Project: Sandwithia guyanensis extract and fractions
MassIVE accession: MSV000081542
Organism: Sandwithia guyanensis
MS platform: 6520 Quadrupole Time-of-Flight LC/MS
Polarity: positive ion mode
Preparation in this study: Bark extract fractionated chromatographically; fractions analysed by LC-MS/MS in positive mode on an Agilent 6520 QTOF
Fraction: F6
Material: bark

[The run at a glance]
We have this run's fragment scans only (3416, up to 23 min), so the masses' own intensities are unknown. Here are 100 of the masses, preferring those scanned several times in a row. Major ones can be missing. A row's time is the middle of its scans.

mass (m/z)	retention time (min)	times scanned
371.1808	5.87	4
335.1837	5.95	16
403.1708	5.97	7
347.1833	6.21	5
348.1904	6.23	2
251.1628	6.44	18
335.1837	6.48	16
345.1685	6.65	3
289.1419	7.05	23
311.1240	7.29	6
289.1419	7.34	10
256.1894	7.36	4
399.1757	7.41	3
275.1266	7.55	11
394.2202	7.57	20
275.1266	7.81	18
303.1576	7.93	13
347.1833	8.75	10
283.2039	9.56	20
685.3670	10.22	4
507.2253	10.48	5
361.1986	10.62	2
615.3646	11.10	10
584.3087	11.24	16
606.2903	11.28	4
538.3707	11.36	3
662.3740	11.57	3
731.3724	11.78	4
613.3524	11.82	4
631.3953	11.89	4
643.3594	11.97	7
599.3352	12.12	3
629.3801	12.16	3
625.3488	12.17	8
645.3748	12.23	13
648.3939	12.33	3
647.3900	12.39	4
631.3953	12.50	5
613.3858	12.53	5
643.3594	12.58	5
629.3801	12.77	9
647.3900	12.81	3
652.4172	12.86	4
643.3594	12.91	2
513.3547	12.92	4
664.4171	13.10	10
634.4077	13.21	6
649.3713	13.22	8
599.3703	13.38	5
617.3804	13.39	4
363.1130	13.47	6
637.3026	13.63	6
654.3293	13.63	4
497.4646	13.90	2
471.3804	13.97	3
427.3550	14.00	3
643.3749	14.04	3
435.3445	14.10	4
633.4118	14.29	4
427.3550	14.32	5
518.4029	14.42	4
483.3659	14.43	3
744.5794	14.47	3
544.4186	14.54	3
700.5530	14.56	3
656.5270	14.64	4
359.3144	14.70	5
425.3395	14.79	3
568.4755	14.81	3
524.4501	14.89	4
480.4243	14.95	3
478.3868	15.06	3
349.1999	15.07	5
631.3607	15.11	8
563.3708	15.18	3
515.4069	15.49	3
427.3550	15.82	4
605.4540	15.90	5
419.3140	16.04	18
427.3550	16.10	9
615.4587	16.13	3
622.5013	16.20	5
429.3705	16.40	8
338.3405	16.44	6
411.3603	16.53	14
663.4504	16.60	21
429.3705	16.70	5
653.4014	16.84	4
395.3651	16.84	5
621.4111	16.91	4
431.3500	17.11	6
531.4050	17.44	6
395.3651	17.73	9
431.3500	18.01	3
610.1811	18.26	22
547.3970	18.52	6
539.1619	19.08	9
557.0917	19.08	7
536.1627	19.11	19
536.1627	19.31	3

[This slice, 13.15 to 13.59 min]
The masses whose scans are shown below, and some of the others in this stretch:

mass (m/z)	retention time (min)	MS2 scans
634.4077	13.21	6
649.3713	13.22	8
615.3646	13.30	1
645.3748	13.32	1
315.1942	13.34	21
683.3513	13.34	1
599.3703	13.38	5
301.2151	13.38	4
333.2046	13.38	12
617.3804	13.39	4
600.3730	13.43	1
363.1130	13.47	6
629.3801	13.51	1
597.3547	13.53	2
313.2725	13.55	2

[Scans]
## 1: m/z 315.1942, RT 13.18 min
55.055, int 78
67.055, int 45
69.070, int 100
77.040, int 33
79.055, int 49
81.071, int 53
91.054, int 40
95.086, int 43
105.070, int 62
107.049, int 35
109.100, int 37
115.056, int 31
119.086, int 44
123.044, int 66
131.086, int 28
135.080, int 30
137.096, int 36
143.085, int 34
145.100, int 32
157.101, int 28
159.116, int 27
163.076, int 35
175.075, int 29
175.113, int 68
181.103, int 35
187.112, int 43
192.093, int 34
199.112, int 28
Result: C20H27O3+; most likely C20H26O3 as [M+H]+. No structure assigned.
Candidates for C20H26O3 [M+H]+, with the chance of each:
- 45% 4-Oxoretinoic acid, CC(C=CC1=C(C)C(=O)CCC1(C)C)=CC=CC(C)=CC(=O)O
- 55% not listed
Peak assignments:
- 67.055 C5H7+
- 69.070 C5H9+
- 79.055 C6H7+
- 81.071 C6H9+
- 91.054 C7H7+
- 95.086 C7H11+
- 105.070 C8H9+
- 107.049 C7H7O+
- 109.100 C8H13+
- 119.086 C9H11+
- 123.044 C7H7O2+
- 131.086 C10H11+
- 135.080 C9H11O+
- 137.096 C9H13O+
- 157.101 C12H13+
- 159.116 C12H15+
- 163.076 C10H11O2+
- 175.075 C11H11O2+
- 187.112 C13H15O+
- 199.112 C14H15O+

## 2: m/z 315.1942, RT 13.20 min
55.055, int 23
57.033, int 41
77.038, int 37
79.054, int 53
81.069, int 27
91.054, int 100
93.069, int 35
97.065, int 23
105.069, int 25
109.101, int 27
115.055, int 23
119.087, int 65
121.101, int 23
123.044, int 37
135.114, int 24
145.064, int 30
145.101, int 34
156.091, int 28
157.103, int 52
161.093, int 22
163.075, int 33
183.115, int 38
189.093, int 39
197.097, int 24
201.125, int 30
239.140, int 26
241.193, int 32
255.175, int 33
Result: The ion is C20H27O3+.
Peak assignments:
- 55.055 C4H7+
- 57.033 C3H5O+
- 77.038 C6H5+
- 79.054 C6H7+
- 81.069 C6H9+
- 91.054 C7H7+
- 93.069 C7H9+
- 97.065 C6H9O+
- 105.069 C8H9+
- 109.101 C8H13+
- 115.055 C9H7+
- 119.087 C9H11+
- 123.044 C7H7O2+
- 145.064 C10H9O+
- 145.101 C11H13+
- 163.075 C10H11O2+
- 197.097 C14H13O+
- 255.175 C18H23O+ (C2H4O2 lost)

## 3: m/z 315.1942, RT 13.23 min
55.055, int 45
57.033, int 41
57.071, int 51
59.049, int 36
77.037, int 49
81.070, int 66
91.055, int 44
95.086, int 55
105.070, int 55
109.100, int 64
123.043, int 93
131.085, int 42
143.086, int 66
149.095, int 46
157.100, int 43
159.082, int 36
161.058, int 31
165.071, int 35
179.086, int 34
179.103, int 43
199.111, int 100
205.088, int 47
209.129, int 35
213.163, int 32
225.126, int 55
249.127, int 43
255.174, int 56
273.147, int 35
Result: The ion is C20H27O3+.
Peak assignments:
- 55.055 C4H7+
- 57.033 C3H5O+
- 59.049 C3H7O+
- 81.070 C6H9+
- 91.055 C7H7+
- 95.086 C7H11+
- 105.070 C8H9+
- 109.100 C8H13+
- 131.085 C10H11+
- 143.086 C11H11+
- 149.095 C10H13O+
- 165.071 C13H9+
- 199.111 C14H15O+
- 213.163 C16H21+
- 249.127 C18H17O+
- 255.174 C18H23O+ (C2H4O2 lost)

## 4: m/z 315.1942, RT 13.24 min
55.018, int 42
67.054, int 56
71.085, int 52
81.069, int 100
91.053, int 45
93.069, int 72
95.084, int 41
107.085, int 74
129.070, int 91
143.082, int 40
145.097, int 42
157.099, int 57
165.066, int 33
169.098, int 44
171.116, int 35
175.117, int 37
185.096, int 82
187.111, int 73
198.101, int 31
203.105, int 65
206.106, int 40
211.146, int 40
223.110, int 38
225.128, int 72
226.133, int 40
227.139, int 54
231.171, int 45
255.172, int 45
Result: The ion is C20H27O3+.
Peak assignments:
- 55.018 C3H3O+
- 67.054 C5H7+
- 71.085 C5H11+
- 81.069 C6H9+
- 93.069 C7H9+
- 107.085 C8H11+
- 129.070 C10H9+
- 185.096 C13H13O+
- 187.111 C13H15O+
- 225.128 C16H17O+ (C4H10O2 lost)

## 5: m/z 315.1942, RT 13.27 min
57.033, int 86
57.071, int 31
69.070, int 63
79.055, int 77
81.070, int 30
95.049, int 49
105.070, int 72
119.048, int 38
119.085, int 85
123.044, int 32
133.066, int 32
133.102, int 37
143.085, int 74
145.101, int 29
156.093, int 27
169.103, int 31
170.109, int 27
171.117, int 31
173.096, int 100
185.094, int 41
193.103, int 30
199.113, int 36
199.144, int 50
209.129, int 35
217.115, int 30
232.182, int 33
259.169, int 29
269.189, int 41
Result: The ion is C20H27O3+.
Peak assignments:
- 57.033 C3H5O+
- 69.070 C5H9+
- 79.055 C6H7+
- 81.070 C6H9+
- 95.049 C6H7O+
- 105.070 C8H9+
- 119.085 C9H11+
- 123.044 C7H7O2+
- 133.102 C10H13+
- 143.085 C11H11+
- 145.101 C11H13+
- 156.093 C12H12+•
- 170.109 C13H14+•
- 171.117 C13H15+
- 173.096 C12H13O+
- 199.113 C14H15O+
- 232.182 C16H24O+•
- 259.169 C17H23O2+ (C3H4O lost)
- 269.189 C19H25O+ (CH2O2 lost)

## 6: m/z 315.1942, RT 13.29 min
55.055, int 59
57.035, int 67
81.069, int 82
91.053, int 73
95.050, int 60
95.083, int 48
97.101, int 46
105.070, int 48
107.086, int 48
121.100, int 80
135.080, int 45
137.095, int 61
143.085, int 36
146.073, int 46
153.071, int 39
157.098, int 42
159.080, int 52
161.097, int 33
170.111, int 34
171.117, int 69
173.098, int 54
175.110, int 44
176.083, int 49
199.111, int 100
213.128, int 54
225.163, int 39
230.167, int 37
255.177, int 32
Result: The ion is C20H27O3+.
Candidates for C20H26O3 [M+H]+, with the chance of each:
- 24% 4-Oxoretinoic acid, CC(C=CC1=C(C)C(=O)CCC1(C)C)=CC=CC(C)=CC(=O)O
- 76% not listed
Peak assignments:
- 55.055 C4H7+
- 81.069 C6H9+
- 95.050 C6H7O+
- 97.101 C7H13+
- 105.070 C8H9+
- 107.086 C8H11+
- 135.080 C9H11O+
- 137.095 C9H13O+
- 143.085 C11H11+
- 146.073 C10H10O+•
- 153.071 C12H9+
- 159.080 C11H11O+
- 161.097 C11H13O+
- 171.117 C13H15+
- 176.083 C11H12O2+•
- 199.111 C14H15O+
- 213.128 C15H17O+
- 230.167 C16H22O+•

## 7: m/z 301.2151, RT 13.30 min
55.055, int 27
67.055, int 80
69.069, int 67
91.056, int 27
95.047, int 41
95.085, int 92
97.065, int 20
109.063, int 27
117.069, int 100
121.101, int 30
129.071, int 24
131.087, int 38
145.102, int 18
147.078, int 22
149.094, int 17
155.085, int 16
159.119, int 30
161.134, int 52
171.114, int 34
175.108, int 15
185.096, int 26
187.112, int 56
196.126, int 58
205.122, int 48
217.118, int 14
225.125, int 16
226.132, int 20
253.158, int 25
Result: The ion is C20H29O2+.
Peak assignments:
- 55.055 C4H7+
- 67.055 C5H7+
- 69.069 C5H9+
- 95.085 C7H11+
- 97.065 C6H9O+
- 117.069 C9H9+
- 131.087 C10H11+
- 145.102 C11H13+
- 155.085 C12H11+
- 185.096 C13H13O+
- 187.112 C13H15O+
- 205.122 C13H17O2+ (C7H12 lost)
- 253.158 C18H21O+

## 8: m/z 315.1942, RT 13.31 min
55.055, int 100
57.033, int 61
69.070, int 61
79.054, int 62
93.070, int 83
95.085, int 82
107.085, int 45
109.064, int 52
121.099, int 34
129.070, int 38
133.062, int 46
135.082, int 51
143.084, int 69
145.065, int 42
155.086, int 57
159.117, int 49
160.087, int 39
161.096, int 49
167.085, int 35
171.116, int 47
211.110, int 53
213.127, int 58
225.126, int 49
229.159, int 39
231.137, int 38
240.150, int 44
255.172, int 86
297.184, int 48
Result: The ion is C20H27O3+.
Candidates for C20H26O3 [M+H]+, with the chance of each:
- 19% 4-Oxoretinoic acid, CC(C=CC1=C(C)C(=O)CCC1(C)C)=CC=CC(C)=CC(=O)O
- 4% CC(=O)OC1CCC2C3C=CC4=CC(=O)CCC4C3CCC12C
- 4% Momilactone A, C=CC1(C)CCC2C(=CC3OC(=O)C4(C)C(=O)CCC2(C)C34)C1
- 73% not listed
Peak assignments:
- 55.055 C4H7+
- 57.033 C3H5O+
- 69.070 C5H9+
- 79.054 C6H7+
- 93.070 C7H9+
- 95.085 C7H11+
- 109.064 C7H9O+
- 129.070 C10H9+
- 145.065 C10H9O+
- 155.086 C12H11+
- 159.117 C12H15+
- 161.096 C11H13O+
- 167.085 C13H11+
- 171.116 C13H15+
- 213.127 C15H17O+
- 229.159 C16H21O+ (C4H6O2 lost)
- 231.137 C15H19O2+ (C5H8O lost)
- 297.184 C20H25O2+ (H2O lost)

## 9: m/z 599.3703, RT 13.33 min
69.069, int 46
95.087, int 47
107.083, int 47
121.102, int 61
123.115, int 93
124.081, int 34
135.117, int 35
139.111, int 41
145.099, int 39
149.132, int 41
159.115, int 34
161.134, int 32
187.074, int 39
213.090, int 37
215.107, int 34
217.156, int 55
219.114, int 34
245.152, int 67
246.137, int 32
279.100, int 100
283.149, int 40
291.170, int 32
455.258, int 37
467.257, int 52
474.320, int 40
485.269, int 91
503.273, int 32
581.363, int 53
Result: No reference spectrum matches. No formula scored well. Mass differences fit H2O to 581.363. Low-mass fragments fit 149.132 C11H17+, 135.117 C10H15+, 69.069 C5H9+.

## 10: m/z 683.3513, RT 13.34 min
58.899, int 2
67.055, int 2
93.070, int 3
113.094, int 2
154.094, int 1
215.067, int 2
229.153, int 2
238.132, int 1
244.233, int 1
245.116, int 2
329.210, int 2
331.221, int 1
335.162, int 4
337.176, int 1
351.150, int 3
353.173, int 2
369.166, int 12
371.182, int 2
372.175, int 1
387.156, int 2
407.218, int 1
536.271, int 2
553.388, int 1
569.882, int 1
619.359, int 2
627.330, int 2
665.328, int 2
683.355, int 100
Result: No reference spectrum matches. No formula scored well. Low-mass fragments fit 93.070 C7H9+, 67.055 C5H7+.

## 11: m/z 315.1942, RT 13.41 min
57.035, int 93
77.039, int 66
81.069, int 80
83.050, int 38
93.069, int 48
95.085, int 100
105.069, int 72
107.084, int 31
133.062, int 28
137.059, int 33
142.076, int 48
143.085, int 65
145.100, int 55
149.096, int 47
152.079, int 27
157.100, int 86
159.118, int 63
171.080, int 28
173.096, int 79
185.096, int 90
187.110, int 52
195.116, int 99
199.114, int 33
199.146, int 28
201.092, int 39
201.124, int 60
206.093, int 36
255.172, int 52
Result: The ion is C20H27O3+.
Peak assignments:
- 77.039 C6H5+
- 81.069 C6H9+
- 93.069 C7H9+
- 95.085 C7H11+
- 105.069 C8H9+
- 143.085 C11H11+
- 145.100 C11H13+
- 149.096 C10H13O+
- 159.118 C12H15+
- 171.080 C12H11O+
- 173.096 C12H13O+
- 185.096 C13H13O+
- 206.093 C12H14O3+•

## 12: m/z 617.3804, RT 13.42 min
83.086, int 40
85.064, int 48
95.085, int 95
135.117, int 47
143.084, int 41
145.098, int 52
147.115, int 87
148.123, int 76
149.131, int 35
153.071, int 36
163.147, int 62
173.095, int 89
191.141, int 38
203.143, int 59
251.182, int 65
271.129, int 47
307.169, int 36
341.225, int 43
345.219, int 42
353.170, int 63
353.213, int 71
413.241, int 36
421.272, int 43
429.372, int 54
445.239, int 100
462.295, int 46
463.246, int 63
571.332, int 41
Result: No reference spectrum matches. No formula scored well. Low-mass fragments fit 135.117 C10H15+, 95.085 C7H11+, 83.086 C6H11+.

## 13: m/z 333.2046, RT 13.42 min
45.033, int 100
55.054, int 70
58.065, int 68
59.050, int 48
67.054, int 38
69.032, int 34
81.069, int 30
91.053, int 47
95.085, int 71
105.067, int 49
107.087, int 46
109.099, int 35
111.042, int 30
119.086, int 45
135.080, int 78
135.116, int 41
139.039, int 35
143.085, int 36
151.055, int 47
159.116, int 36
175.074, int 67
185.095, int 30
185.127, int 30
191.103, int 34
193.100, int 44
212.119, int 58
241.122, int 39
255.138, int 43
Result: The ion is C20H29O4+.
Peak assignments:
- 45.033 C2H5O+
- 55.054 C4H7+
- 59.050 C3H7O+
- 67.054 C5H7+
- 81.069 C6H9+
- 95.085 C7H11+
- 119.086 C9H11+
- 135.080 C9H11O+
- 139.039 C7H7O3+
- 143.085 C11H11+
- 151.055 C12H7+
- 159.116 C12H15+
- 185.095 C13H13O+
- 212.119 C15H16O+•
- 255.138 C17H19O2+

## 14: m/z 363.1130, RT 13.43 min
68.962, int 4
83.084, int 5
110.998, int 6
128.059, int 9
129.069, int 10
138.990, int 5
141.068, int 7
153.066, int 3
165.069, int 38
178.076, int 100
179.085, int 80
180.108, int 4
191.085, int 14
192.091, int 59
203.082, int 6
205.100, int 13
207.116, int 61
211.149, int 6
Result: Best ion formula, uncertain: C23H20ClO2+.

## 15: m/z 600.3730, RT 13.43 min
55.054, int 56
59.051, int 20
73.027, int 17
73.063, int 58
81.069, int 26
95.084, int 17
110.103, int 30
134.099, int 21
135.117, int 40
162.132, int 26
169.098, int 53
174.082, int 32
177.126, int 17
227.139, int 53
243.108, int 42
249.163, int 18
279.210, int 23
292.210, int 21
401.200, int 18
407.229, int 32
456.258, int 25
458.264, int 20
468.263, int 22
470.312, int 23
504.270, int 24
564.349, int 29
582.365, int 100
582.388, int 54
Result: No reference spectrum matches. No formula scored well. Mass differences fit H2O to 582.365. Low-mass fragments fit 135.117 C10H15+, 81.069 C6H9+, 55.054 C4H7+.

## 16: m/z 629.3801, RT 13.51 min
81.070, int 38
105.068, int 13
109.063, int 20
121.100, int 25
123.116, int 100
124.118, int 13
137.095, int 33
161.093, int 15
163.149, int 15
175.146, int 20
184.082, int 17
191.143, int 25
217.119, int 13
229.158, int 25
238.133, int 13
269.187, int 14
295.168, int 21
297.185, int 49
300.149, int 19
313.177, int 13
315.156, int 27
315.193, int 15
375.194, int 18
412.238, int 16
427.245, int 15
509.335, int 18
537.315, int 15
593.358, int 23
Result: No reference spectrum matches. No formula scored well. Low-mass fragments fit 123.116 C9H15+, 81.070 C6H9+.

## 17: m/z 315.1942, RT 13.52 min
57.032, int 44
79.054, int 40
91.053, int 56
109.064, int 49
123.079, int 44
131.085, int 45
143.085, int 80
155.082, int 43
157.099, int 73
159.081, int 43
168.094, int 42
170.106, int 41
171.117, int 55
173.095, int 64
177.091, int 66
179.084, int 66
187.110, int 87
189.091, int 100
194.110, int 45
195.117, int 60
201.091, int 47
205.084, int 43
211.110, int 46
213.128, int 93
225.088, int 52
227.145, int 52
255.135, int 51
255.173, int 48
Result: The ion is C20H27O3+.
Peak assignments:
- 79.054 C6H7+
- 109.064 C7H9O+
- 131.085 C10H11+
- 143.085 C11H11+
- 159.081 C11H11O+
- 168.094 C13H12+•
- 171.117 C13H15+
- 177.091 C11H13O2+
- 189.091 C12H13O2+
- 194.110 C15H14+•
- 195.117 C15H15+
- 201.091 C13H13O2+
- 213.128 C15H17O+

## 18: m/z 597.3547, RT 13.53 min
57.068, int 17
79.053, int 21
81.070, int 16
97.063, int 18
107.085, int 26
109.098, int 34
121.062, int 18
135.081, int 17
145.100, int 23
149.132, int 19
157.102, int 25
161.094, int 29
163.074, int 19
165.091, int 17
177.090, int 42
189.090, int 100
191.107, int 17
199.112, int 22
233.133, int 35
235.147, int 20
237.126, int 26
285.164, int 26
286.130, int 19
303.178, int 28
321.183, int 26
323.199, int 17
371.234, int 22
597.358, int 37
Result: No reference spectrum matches. No formula scored well. Low-mass fragments fit 157.102 C12H13+, 149.132 C11H17+, 135.081 C9H11O+, 107.085 C8H11+, 81.070 C6H9+.

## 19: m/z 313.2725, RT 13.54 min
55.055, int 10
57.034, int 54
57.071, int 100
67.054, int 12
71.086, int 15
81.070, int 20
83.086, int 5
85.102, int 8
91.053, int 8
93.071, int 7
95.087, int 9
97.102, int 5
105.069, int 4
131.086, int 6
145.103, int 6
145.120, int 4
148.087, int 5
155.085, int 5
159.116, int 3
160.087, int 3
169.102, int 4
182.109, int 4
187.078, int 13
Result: The ion is C19H37O3+.
Candidates for C19H36O3 [M+H]+, with the chance of each:
- 9% Glycidyl Palmitate, CCCCCCCCCCCCCCCC(=O)OCC1CO1
- 91% not listed
Peak assignments:
- 55.055 C4H7+
- 57.034 C3H5O+
- 57.071 C4H9+
- 67.054 C5H7+
- 71.086 C5H11+
- 81.070 C6H9+
- 83.086 C6H11+
- 85.102 C6H13+
- 91.053 C7H7+
- 93.071 C7H9+
- 97.102 C7H13+
- 131.086 C10H11+

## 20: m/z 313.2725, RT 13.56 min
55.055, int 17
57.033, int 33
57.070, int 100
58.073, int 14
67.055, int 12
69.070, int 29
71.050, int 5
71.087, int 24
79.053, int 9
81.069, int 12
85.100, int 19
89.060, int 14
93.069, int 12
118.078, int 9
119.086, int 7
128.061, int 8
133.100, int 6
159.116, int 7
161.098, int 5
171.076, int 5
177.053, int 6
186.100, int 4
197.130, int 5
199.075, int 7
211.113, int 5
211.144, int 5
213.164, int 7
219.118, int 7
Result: The ion is C19H37O3+. Class: Glycerolipids.
Peak assignments:
- 55.055 C4H7+
- 57.033 C3H5O+
- 57.070 C4H9+
- 67.055 C5H7+
- 69.070 C5H9+
- 93.069 C7H9+
- 119.086 C9H11+
- 159.116 C12H15+

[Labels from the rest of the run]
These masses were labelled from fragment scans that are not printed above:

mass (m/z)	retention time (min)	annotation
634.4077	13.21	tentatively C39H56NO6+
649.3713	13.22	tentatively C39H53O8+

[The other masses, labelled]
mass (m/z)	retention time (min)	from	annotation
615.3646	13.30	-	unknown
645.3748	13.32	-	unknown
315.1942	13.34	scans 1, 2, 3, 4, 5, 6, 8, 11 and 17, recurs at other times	probably C20H26O3 [M+H]+ (perhaps background, or a peak's tail)
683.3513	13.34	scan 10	unknown
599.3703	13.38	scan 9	unknown
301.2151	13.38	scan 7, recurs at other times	C20H29O2+ (perhaps background, or a peak's tail)
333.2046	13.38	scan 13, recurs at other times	C20H29O4+ (perhaps background, or a peak's tail)
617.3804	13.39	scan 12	unknown
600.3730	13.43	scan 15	unknown
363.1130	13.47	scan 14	tentatively C23H20ClO2+
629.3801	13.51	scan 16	unknown
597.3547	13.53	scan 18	unknown
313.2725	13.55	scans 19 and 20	C19H37O3+